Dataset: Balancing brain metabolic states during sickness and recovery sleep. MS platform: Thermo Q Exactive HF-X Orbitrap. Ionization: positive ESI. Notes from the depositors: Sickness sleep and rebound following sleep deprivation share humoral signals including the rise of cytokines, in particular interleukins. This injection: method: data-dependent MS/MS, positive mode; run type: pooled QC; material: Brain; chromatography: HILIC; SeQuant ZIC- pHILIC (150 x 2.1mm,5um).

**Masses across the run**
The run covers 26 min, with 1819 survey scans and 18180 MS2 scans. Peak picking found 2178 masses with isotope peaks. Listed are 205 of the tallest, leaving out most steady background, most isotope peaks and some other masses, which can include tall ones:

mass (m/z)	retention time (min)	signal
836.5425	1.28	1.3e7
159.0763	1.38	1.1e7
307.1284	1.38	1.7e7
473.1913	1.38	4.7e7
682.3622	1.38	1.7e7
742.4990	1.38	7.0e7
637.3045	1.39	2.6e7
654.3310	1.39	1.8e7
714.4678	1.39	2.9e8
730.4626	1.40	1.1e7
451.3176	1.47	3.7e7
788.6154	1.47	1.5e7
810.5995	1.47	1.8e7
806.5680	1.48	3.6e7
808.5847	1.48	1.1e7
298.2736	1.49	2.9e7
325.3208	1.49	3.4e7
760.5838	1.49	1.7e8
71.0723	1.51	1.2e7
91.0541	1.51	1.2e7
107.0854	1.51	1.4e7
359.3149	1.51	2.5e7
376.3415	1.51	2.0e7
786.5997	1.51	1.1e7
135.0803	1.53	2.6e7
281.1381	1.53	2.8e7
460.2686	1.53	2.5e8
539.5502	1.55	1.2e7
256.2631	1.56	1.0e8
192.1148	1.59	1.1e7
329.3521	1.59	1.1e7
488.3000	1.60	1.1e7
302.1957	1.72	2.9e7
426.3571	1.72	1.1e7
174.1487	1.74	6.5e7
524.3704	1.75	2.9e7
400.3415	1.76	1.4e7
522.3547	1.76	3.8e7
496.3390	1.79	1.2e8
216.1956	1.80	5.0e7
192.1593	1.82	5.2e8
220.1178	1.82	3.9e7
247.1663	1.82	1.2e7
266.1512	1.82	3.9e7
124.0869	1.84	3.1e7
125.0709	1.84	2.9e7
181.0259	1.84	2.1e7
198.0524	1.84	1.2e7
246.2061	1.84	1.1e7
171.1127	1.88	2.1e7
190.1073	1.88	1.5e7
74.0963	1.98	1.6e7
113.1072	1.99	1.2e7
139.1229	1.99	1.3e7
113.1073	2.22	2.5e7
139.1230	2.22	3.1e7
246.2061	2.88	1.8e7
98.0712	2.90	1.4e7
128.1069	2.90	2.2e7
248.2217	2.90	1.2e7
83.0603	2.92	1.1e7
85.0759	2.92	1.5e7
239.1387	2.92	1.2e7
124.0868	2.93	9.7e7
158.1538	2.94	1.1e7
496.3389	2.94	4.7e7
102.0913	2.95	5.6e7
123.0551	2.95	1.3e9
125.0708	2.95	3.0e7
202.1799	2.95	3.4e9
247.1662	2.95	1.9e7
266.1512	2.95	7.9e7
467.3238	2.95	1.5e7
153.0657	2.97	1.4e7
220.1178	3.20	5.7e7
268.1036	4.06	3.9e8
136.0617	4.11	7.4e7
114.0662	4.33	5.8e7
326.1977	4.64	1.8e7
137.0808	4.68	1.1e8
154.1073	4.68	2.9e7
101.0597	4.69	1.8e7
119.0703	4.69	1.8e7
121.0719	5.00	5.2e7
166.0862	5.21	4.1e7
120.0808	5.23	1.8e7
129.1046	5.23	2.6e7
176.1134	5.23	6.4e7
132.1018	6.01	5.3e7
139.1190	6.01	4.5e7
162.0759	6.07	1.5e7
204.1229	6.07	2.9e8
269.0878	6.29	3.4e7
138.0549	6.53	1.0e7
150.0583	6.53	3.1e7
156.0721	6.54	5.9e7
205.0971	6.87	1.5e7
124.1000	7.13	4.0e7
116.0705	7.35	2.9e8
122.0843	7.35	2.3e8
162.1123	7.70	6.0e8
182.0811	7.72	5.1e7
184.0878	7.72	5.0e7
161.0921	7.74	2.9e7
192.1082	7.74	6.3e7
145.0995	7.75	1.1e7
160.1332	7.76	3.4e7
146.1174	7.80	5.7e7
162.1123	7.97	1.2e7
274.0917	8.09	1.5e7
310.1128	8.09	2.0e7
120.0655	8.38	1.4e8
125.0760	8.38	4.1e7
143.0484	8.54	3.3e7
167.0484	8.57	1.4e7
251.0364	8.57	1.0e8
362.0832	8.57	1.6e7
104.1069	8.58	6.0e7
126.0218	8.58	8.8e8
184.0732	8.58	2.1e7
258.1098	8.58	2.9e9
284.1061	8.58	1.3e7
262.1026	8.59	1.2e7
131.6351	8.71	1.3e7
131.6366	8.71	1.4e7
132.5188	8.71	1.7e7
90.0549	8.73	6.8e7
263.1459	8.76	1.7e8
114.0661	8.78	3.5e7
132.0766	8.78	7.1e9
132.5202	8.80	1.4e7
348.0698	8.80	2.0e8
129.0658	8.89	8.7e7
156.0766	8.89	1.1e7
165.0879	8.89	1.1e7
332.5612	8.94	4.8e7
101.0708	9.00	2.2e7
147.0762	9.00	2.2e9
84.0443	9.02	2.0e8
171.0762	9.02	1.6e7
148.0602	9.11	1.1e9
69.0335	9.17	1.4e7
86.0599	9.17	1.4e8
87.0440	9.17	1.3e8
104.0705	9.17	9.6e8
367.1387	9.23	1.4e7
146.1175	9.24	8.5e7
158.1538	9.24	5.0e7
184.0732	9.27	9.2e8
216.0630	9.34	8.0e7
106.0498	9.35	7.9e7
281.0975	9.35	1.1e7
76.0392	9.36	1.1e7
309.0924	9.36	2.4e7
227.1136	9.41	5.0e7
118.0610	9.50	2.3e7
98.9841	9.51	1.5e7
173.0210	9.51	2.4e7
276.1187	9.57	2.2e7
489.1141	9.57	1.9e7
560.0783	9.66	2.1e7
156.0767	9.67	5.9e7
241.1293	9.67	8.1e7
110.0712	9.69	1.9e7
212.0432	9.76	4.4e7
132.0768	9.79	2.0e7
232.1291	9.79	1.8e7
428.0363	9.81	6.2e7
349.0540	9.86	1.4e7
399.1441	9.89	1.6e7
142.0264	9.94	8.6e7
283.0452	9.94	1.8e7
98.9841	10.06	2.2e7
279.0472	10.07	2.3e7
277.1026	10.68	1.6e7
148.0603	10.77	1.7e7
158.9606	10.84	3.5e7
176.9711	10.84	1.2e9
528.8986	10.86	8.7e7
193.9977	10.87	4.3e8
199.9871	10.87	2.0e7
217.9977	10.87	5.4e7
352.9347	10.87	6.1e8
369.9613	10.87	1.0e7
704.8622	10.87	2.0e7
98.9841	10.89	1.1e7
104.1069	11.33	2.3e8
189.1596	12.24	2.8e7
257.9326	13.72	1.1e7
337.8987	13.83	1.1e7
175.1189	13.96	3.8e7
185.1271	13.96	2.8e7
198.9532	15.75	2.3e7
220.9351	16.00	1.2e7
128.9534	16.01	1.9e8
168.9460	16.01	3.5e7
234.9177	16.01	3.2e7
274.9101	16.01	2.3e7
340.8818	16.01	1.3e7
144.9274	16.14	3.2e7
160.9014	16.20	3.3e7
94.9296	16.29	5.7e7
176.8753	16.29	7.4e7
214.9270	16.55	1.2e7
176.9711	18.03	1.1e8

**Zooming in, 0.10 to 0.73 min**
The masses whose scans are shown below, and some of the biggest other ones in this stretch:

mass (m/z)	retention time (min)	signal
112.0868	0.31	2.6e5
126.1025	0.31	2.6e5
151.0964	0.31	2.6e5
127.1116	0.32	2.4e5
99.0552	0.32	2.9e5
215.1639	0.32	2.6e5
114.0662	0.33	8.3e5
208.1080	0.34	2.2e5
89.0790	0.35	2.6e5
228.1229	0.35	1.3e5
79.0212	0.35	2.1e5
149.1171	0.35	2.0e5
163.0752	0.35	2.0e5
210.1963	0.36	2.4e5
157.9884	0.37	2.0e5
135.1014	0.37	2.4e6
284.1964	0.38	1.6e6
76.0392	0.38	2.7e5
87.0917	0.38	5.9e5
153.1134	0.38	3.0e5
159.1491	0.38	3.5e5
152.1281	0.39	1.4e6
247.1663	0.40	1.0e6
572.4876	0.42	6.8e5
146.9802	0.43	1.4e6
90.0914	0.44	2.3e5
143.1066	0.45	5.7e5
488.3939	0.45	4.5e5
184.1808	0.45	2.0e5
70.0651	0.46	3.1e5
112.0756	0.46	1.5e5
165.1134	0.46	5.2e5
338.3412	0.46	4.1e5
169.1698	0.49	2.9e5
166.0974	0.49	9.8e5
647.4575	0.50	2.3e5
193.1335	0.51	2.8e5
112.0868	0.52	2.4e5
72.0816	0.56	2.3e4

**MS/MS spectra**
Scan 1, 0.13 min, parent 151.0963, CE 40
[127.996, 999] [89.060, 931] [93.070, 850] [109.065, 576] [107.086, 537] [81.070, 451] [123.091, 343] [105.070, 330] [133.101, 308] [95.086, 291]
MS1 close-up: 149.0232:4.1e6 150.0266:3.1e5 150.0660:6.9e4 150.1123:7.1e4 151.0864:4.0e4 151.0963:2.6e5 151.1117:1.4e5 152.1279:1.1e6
The ion is C6H15O4+. Some main peaks are unassigned, so the spectrum may be mixed.

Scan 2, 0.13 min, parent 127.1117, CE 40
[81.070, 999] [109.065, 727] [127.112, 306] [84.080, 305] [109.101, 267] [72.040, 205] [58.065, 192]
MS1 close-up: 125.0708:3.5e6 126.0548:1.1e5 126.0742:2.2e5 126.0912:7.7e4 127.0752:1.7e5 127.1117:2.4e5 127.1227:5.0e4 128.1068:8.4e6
Losses from the precursor: C2H6O to 81.070. Low-mass fragments fit 109.101 C8H13+, 84.080 C5H10N+, 81.070 C6H9+, 58.065 C3H8N+. Often a marker: 84.080 (lysine or pipecolate immonium); isomers are possible. The spectrum may be mixed.

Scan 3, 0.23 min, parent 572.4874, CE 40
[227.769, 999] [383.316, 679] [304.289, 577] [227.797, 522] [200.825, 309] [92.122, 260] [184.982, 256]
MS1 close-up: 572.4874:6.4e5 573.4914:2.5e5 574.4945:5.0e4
[M+NH4]+ of TG 30:0, C33H62O6 (rule-based lipid annotation). Sum composition; the individual chains are not resolved.
Fragment ions:
383.316 C23H43O4+

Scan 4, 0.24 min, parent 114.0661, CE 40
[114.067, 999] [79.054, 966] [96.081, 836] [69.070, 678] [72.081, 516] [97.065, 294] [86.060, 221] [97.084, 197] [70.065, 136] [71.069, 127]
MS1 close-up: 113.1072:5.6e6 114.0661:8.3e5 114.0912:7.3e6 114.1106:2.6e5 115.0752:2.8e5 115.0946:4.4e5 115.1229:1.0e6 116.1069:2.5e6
Tentative composition C4H8N3O+. The call may need more than this one scan. The spectrum may be mixed.

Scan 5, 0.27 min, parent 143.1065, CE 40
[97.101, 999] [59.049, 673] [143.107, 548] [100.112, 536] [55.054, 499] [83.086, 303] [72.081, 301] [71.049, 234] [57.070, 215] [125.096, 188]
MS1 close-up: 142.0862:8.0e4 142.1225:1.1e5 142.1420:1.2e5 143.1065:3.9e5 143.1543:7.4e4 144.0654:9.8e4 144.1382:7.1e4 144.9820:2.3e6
C8H15O2+; most likely C8H14O2 as [M+H]+. No structure assigned. Confidence 0.70.
Fragment ions:
143.107 C8H15O2+ precursor
125.096 C8H13O+ loss of H2O
97.101 C7H13+ loss of CH2O2
83.086 C6H11+ loss of C2H4O2
71.049 C4H7O+ loss of C4H8O
59.049 C3H7O+ loss of C5H8O
57.070 C4H9+ loss of C4H6O2
55.054 C4H7+ loss of C4H8O2

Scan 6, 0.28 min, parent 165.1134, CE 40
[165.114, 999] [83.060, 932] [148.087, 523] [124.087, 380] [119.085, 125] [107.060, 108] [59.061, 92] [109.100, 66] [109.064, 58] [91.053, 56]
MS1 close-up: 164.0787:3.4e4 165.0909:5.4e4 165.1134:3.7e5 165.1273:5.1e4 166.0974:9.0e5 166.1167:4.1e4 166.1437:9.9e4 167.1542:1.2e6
The ion is C8H13N4+. Confidence 1.00.
Fragment ions:
165.114 C8H13N4+ precursor
148.087 C8H10N3+ loss of NH3
124.087 C6H10N3+ loss of C2H3N
107.060 C6H7N2+ loss of C2H6N2
83.060 C4H7N2+ loss of C4H6N2
59.061 C2H7N2+

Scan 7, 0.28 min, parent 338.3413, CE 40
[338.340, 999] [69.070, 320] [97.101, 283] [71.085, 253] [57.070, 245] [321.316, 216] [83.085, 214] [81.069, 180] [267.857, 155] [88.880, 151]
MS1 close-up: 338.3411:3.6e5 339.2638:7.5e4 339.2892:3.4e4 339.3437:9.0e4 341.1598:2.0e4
The ion is C22H44NO+. Confidence 1.00.
Fragment ions:
338.340 C22H44NO+ precursor
321.316 C22H41O+ loss of NH3
97.101 C7H13+
83.085 C6H11+
81.069 C6H9+
71.085 C5H11+
69.070 C5H9+
57.070 C4H9+

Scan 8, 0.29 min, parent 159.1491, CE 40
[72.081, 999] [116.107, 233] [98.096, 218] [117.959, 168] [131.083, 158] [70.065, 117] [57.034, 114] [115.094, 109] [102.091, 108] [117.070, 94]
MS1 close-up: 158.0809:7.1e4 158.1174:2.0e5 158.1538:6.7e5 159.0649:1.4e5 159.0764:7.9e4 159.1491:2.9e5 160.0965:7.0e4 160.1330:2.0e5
C8H19N2O+; most likely C8H18N2O as [M+H]+. No structure assigned. Confidence 0.85. The spectrum may be mixed.
Fragment ions:
116.107 C6H14NO+ loss of C2H5N
102.091 C5H12NO+ loss of C3H7N
98.096 C6H12N+ loss of C2H7NO
72.081 C4H10N+ loss of C4H9NO
70.065 C4H8N+ loss of C4H11NO
57.034 C3H5O+

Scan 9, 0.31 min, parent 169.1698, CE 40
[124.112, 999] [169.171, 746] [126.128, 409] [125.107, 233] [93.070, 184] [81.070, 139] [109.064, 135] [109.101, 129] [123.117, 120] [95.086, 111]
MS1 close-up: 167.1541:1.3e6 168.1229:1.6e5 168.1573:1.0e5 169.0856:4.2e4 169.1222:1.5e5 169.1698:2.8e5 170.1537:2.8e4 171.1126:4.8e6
C10H21N2+; most likely C10H20N2 as [M+H]+. No structure assigned. Confidence 0.88.
Fragment ions:
169.171 C10H21N2+ precursor
126.128 C8H16N+ loss of C2H5N
125.107 C7H13N2+ loss of C3H8
124.112 C8H14N+ loss of C2H7N
123.117 C9H15+ loss of CH6N2
109.101 C8H13+ loss of C2H8N2
95.086 C7H11+ loss of C3H10N2
81.070 C6H9+ loss of C4H12N2

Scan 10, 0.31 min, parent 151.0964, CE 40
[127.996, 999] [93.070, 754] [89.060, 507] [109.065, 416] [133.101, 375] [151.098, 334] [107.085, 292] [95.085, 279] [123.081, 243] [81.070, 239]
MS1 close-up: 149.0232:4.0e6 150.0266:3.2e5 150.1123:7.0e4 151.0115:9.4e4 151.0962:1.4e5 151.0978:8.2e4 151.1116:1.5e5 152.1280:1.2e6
C6H15O4+; most likely C6H14O4 as [M+H]+. No structure assigned. Some main peaks are unassigned, so the spectrum may be mixed. The spectrum may be mixed.

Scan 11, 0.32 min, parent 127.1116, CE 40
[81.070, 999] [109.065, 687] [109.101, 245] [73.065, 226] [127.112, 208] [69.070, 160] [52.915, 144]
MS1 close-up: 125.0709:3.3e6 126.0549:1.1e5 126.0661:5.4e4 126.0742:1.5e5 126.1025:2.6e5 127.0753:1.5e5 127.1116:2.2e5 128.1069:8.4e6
Losses from the precursor: C2H6O to 81.070. Low-mass fragments fit 109.101 C8H13+, 81.070 C6H9+, 73.065 C4H9O+, 69.070 C5H9+. The spectrum may be mixed.

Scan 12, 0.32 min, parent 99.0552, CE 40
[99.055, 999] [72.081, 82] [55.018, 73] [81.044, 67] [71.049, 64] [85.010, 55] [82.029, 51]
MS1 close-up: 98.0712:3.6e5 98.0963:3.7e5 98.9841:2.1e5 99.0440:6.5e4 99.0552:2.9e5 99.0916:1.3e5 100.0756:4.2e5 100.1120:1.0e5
The ion is C4H7N2O+. The spectrum may be mixed.

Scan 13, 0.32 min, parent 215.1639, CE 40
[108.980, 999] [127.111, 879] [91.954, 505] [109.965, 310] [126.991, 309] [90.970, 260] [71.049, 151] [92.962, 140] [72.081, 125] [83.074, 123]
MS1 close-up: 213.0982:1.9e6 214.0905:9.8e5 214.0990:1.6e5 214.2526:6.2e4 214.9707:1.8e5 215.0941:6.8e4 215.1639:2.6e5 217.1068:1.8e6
Tentative composition C12H23O3+. Some main peaks are unassigned, so the spectrum may be mixed. The spectrum may be mixed.

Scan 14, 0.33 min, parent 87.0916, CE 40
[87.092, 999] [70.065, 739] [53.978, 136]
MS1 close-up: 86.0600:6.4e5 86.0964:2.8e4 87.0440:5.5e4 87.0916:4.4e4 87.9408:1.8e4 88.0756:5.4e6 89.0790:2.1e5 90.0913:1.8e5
The ion is C4H11N2+. Another ion of the same compound would help confirm this. Confidence 0.98.
Fragment ions:
87.092 C4H11N2+ precursor
70.065 C4H8N+ loss of NH3

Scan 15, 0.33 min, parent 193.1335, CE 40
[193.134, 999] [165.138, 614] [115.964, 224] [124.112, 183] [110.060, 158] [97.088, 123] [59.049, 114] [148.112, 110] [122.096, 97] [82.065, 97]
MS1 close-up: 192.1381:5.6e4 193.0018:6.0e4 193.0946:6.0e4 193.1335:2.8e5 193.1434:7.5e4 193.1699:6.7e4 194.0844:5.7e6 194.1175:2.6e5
The ion is C11H17N2O+. Confidence 0.94.
Fragment ions:
193.134 C11H17N2O+ precursor
165.138 C10H17N2+ loss of CO
148.112 C10H14N+ loss of CH3NO
124.112 C8H14N+ loss of C3H3NO
122.096 C8H12N+ loss of C3H5NO
110.060 C6H8NO+ loss of C5H9N
82.065 C5H8N+
59.049 C3H7O+

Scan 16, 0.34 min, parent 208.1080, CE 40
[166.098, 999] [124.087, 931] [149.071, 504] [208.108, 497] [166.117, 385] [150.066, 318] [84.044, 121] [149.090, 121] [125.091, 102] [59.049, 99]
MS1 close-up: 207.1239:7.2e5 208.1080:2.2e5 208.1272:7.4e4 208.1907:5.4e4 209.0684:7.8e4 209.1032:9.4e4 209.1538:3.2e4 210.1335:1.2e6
The ion is C10H14N3O2+. Confidence 0.99.
Fragment ions:
208.108 C10H14N3O2+ precursor
166.098 C8H12N3O+ loss of C2H2O
150.066 C7H8N3O+ loss of C3H6O
149.071 C8H9N2O+ loss of C2H5NO
124.087 C6H10N3+ loss of C4H4O2
84.044 C4H6NO+
59.049 C3H7O+

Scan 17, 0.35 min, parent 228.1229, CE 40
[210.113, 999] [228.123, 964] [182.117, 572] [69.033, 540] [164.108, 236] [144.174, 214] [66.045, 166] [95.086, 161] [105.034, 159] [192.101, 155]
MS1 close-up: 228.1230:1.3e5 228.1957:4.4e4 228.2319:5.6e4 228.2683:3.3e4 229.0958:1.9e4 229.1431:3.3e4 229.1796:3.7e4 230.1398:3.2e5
The ion is C11H18NO4+. Confidence 1.00.
Fragment ions:
228.123 C11H18NO4+ precursor
210.113 C11H16NO3+ loss of H2O
192.101 C11H14NO2+ loss of 2 H2O
182.117 C10H16NO2+ loss of CH2O2
164.108 C10H14NO+ loss of CH2O2 + H2O
105.034 C7H5O+
95.086 C7H11+
69.033 C4H5O+

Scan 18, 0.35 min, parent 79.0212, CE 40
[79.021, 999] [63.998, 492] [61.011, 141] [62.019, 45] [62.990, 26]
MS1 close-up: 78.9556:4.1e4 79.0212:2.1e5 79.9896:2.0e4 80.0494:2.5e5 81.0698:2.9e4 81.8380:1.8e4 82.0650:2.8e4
[M+H]+ of C2H6OS; probably Dimethyl sulfoxide, C[S+](C)[O-] or a near isomer. Confidence 0.87.
Possible structures for C2H6OS [M+H]+ (probability):
Dimethyl sulfoxide, C[S+](C)[O-] (45%)
something else (55%)
Fragment ions:
79.021 C2H7OS+ precursor
62.990 CH3OS+ loss of CH4
61.011 C2H5S+ loss of H2O

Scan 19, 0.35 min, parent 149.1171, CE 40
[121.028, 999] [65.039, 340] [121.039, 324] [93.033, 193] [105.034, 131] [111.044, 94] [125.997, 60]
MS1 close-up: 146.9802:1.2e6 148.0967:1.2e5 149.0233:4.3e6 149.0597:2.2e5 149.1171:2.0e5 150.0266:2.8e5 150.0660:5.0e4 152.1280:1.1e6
Tentative composition C7H17O3+. The spectrum may be mixed.

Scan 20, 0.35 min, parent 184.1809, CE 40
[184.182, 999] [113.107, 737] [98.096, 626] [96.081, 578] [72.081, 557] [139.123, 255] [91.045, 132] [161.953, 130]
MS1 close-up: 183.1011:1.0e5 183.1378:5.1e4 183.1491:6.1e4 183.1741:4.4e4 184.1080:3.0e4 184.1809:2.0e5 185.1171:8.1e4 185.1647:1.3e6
The ion is C10H22N3+. Confidence 0.99.
Possible structures for C10H21N3 [M+H]+ (probability):
N'-(3,4,5,6-tetrahydro-2H-azepin-7-yl)butane-1,4-diamine, NCCCCNC1=NCCCCC1 (11%)
something else (89%)
Fragment ions:
184.182 C10H22N3+ precursor
139.123 C8H15N2+ loss of C2H7N
113.107 C6H13N2+ loss of C4H9N
98.096 C6H12N+ loss of C4H10N2
96.081 C6H10N+ loss of C4H12N2
72.081 C4H10N+

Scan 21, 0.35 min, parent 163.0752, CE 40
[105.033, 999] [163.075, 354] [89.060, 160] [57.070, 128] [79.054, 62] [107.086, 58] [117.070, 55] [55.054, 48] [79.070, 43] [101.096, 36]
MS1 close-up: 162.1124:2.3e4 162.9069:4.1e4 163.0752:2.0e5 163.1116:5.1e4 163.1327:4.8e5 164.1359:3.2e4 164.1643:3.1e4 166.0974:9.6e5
The ion is C10H11O2+. Confidence 1.00.
Possible structures for C10H10O2 [M+H]+ (probability):
Benzoylacetone, CC(=O)CC(=O)c1ccccc1 (29%)
Allyl benzoate, C=CCOC(=O)c1ccccc1 (10%)
something else (61%)
Fragment ions:
163.075 C10H11O2+ precursor
117.070 C9H9+ loss of CH2O2
107.086 C8H11+ loss of C2O2
105.033 C7H5O+ loss of C3H6O
79.054 C6H7+ loss of C4H4O2
55.054 C4H7+

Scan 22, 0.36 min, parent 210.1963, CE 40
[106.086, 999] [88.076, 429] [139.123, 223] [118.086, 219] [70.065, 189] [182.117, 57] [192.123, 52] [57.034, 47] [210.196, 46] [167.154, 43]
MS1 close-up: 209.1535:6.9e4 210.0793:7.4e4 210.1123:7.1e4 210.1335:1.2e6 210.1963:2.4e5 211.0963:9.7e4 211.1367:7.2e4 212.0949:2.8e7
The ion is C12H24N3+. Another ion of the same compound would help confirm this. Some main peaks are unassigned, so the spectrum may be mixed. The spectrum may be mixed.

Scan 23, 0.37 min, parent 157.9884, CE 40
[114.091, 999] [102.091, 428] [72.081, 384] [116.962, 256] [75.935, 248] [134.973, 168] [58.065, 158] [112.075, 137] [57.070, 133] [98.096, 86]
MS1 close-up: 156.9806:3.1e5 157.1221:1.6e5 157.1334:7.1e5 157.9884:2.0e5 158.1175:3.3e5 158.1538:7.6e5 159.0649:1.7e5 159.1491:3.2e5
Unassigned. The spectrum may be mixed.

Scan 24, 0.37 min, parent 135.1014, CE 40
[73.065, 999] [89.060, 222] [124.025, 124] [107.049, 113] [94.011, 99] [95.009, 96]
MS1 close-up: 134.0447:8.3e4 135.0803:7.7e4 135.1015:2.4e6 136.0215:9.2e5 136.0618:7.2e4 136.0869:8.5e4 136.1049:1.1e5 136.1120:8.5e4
Tentatively 2-(2-Ethoxyethoxy)ethanol, CCOCCOCCO or a related isomer (C6H14O3, [M+H]+). Confidence 0.52. Class: Organooxygen compounds.
Possible structures for C6H14O3 [M+H]+ (probability):
2-(2-Ethoxyethoxy)ethanol, CCOCCOCCO (47%)
something else (53%)
Fragment ions:
89.060 C4H9O2+ loss of C2H6O
73.065 C4H9O+ loss of C2H6O2

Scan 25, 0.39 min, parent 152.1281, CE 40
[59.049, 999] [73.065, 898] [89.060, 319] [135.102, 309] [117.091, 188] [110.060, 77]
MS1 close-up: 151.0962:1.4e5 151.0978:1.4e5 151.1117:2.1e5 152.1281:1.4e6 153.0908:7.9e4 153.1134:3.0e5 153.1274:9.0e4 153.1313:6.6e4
C6H18NO3+; most likely C6H14O3 as [M+NH4]+. No structure assigned. Confidence 0.96. Class: Organooxygen compounds.
Fragment ions:
135.102 C6H15O3+ loss of NH3
117.091 C6H13O2+ loss of H2O + NH3
89.060 C4H9O2+
73.065 C4H9O+
59.049 C3H7O+

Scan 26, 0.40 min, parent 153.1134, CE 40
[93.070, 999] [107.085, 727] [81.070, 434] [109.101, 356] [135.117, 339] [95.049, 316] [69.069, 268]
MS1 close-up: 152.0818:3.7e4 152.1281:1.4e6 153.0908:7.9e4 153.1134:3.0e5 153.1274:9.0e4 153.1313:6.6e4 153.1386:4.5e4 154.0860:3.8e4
Tentative composition C7H13N4+. The spectrum may be mixed.

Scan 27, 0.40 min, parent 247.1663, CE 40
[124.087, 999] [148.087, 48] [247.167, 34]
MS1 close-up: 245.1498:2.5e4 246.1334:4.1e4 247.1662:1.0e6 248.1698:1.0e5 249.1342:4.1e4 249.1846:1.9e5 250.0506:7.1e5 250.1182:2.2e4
Tentative composition C12H19N6+. Confidence 0.74.
Fragment ions:
247.167 C12H19N6+ precursor
148.087 C8H10N3+ loss of C4H9N3
124.087 C6H10N3+

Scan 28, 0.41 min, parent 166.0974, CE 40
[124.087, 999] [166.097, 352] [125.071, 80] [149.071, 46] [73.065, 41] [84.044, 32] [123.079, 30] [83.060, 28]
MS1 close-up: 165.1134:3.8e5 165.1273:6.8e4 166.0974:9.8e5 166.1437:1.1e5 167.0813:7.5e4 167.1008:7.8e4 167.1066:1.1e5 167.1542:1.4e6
The ion is C8H12N3O+. Confidence 0.99.
Fragment ions:
166.097 C8H12N3O+ precursor
149.071 C8H9N2O+ loss of NH3
125.071 C6H9N2O+ loss of C2H3N
124.087 C6H10N3+ loss of C2H2O
73.065 C4H9O+ loss of C4H3N3

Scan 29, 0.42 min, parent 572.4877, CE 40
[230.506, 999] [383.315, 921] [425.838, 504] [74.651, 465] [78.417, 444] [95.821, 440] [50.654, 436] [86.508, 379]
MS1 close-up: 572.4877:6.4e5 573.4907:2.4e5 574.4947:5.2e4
Tentative composition C33H66NO6+. This scan alone may not settle the call. Some main peaks are unassigned, so the spectrum may be mixed.

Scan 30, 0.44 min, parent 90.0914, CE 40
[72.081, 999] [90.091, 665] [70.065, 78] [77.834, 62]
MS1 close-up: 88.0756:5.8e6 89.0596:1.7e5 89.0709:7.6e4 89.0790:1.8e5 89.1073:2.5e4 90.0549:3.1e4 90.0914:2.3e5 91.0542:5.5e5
Tentatively Dimethylethanolamine, CN(C)CCO or a related isomer (C4H11NO, [M+H]+). Confidence 0.52. Class: Organonitrogen compounds.
Possible structures for C4H11NO [M+H]+ (probability):
Dimethylethanolamine, CN(C)CCO (45%)
something else (55%)
Fragment ions:
90.091 C4H12NO+ precursor
72.081 C4H10N+ loss of H2O

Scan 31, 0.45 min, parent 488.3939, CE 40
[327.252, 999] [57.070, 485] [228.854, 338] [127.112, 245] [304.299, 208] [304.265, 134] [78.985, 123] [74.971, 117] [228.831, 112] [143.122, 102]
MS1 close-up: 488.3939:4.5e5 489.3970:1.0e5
Tentative composition C27H54NO6+.
Fragment ions:
327.252 C19H35O4+
127.112 C8H15O+
57.070 C4H9+

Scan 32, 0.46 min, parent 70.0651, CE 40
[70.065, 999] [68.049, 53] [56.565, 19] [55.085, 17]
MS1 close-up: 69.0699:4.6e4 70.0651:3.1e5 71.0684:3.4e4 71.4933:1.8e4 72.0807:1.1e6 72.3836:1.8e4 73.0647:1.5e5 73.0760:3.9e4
The ion is C4H8N+. This scan alone may not settle the call.

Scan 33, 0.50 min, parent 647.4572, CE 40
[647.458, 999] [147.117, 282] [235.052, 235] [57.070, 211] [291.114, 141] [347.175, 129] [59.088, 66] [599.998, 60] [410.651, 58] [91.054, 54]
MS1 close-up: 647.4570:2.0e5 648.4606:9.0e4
C42H64O3P+; most likely C42H63O3P as [M+H]+. No structure assigned. Confidence 0.92. Class: Benzene and substituted derivatives.
Fragment ions:
647.458 C42H64O3P+ precursor
291.114 C16H20O3P+
235.052 C12H12O3P+
147.117 C11H15+
91.054 C7H7+
57.070 C4H9+

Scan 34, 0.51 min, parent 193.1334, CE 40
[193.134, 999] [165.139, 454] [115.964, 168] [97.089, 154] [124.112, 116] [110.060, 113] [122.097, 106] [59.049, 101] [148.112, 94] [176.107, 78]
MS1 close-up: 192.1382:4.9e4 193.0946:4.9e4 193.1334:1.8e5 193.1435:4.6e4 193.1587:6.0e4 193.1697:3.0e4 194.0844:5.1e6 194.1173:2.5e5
The ion is C11H17N2O+. Confidence 0.94.
Fragment ions:
193.134 C11H17N2O+ precursor
176.107 C11H14NO+ loss of NH3
165.139 C10H17N2+ loss of CO
148.112 C10H14N+ loss of CH3NO
124.112 C8H14N+ loss of C3H3NO
122.097 C8H12N+ loss of C3H5NO
110.060 C6H8NO+ loss of C5H9N
59.049 C3H7O+

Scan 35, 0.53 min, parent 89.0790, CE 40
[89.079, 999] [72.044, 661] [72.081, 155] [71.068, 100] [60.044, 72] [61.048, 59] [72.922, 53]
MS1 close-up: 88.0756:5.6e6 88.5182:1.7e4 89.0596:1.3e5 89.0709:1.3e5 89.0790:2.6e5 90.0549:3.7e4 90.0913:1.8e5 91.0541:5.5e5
C4H10NO+; most likely C4H9NO as [M+H]+. No structure assigned. What was isolated is the M+1 isotope of that ion. Confidence 0.93.

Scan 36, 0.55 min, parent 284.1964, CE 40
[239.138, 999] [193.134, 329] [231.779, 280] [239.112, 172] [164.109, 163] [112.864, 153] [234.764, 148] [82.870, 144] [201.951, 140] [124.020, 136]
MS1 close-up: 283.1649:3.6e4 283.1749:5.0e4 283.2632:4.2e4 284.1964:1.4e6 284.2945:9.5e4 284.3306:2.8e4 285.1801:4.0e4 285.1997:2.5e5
Ranked ion formulas (unconfirmed): C14H26N3O3+ 0.12. Losses from the precursor: C2H7N to 239.138, C3H9NO2 to 193.134.

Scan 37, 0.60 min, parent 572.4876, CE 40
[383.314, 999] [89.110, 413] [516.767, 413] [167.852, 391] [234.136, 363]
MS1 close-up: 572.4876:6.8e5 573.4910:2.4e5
triacylglycerol; TG 30:0; C33H62O6; [M+NH4]+. Sum composition; the individual chains are not resolved.

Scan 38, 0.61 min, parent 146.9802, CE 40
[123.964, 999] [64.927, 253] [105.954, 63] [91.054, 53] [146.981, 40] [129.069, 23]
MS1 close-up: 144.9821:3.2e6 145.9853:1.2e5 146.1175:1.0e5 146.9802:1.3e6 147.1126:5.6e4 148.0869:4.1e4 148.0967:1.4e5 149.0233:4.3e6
Probably not a sample metabolite as such: magnesium adduct ion, MgC2H4N2O2Cl+. Confidence 0.69.

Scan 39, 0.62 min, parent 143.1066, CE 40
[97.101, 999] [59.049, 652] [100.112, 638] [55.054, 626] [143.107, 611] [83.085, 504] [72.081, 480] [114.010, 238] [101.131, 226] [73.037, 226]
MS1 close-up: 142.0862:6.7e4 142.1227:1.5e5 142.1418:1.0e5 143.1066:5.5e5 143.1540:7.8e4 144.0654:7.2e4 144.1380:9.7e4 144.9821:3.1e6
The ion is C8H15O2+. Another ion of the same compound would help confirm this. Confidence 0.98.
Fragment ions:
143.107 C8H15O2+ precursor
97.101 C7H13+ loss of CH2O2
83.085 C6H11+ loss of C2H4O2
59.049 C3H7O+ loss of C5H8O
55.054 C4H7+ loss of C4H8O2

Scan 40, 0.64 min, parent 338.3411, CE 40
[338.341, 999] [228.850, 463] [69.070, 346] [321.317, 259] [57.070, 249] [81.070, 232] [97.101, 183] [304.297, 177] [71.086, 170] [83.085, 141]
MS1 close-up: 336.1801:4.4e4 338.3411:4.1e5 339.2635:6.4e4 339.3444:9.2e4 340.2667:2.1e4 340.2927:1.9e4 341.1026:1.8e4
The ion is C22H44NO+.

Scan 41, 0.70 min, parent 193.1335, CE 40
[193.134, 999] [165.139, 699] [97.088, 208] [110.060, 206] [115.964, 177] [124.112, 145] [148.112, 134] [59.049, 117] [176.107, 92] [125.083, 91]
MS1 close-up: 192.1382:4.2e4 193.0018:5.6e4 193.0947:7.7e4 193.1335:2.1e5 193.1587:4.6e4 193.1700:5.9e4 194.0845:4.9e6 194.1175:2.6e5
The ion is C11H17N2O+. Confidence 0.94.
Fragment ions:
193.134 C11H17N2O+ precursor
176.107 C11H14NO+ loss of NH3
165.139 C10H17N2+ loss of CO
148.112 C10H14N+ loss of CH3NO
124.112 C8H14N+ loss of C3H3NO
110.060 C6H8NO+ loss of C5H9N
59.049 C3H7O+

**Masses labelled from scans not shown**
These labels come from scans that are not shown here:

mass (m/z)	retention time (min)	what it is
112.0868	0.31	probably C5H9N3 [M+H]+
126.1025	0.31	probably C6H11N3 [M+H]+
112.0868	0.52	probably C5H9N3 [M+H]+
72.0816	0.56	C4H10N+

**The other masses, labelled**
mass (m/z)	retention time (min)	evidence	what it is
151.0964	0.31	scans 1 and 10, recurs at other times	probably C6H14O4 [M+H]+ (the spectrum may be mixed) (perhaps background, or a peak's tail)
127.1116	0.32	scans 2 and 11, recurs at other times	not assigned (perhaps background, or a peak's tail)
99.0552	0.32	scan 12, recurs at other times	probably C4H7N2O+ (the spectrum may be mixed) (perhaps background, or a peak's tail)
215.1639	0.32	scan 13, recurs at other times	tentatively C12H23O3+ (the spectrum may be mixed) (perhaps background, or a peak's tail)
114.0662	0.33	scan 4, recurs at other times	tentatively C4H8N3O+ (the spectrum may be mixed) (perhaps background, or a peak's tail)
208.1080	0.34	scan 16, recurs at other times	C10H14N3O2+ (perhaps background, or a peak's tail)
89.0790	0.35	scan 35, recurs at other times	perhaps an isotope peak of C4H10NO+ (perhaps background, or a peak's tail)
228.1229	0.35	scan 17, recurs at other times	C11H18NO4+ (perhaps background, or a peak's tail)
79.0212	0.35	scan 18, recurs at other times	likely Dimethyl sulfoxide or an isomer, C2H6OS [M+H]+, usually a lab contaminant (perhaps background, or a peak's tail)
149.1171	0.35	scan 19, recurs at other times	tentatively C7H17O3+ (the spectrum may be mixed) (perhaps background, or a peak's tail)
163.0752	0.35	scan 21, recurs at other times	C10H11O2+ (perhaps background, or a peak's tail)
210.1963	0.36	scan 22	probably C12H24N3+ (the spectrum may be mixed)
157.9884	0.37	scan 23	not assigned
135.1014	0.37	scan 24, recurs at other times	tentatively 2-(2-Ethoxyethoxy)ethanol or an isomer, C6H14O3 [M+H]+, usually a lab contaminant (perhaps background, or a peak's tail)
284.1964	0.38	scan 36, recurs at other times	not assigned (perhaps background, or a peak's tail)
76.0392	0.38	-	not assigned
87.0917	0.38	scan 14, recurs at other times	probably C4H11N2+ (perhaps background, or a peak's tail)
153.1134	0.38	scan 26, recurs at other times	tentatively C7H13N4+ (the spectrum may be mixed) (perhaps background, or a peak's tail)
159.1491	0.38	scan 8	probably C8H18N2O [M+H]+ (the spectrum may be mixed)
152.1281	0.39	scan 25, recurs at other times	probably C6H14O3 [M+NH4]+ (perhaps background, or a peak's tail)
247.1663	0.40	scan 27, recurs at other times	tentatively C12H19N6+ (perhaps background, or a peak's tail)
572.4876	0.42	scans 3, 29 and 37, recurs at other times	TG 30:0, C33H62O6 [M+NH4]+ (perhaps background, or a peak's tail)
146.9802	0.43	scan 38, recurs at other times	probably a magnesium adduct ion (perhaps background, or a peak's tail)
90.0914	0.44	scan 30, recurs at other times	tentatively Dimethylethanolamine or an isomer, C4H11NO [M+H]+ (perhaps background, or a peak's tail)
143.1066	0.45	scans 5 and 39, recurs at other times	probably C8H14O2 [M+H]+ (perhaps background, or a peak's tail)
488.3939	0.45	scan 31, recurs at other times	tentatively C27H54NO6+ (perhaps background, or a peak's tail)
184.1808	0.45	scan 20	C10H22N3+
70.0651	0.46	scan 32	probably C4H8N+
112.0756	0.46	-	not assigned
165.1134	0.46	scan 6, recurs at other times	C8H13N4+ (perhaps background, or a peak's tail)
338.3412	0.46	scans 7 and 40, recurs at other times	C22H44NO+ (perhaps background, or a peak's tail)
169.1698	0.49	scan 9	probably C10H20N2 [M+H]+
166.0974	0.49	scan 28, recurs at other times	C8H12N3O+ (perhaps background, or a peak's tail)
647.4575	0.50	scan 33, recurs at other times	probably C42H63O3P [M+H]+ (perhaps background, or a peak's tail)
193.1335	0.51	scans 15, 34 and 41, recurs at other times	C11H17N2O+ (perhaps background, or a peak's tail)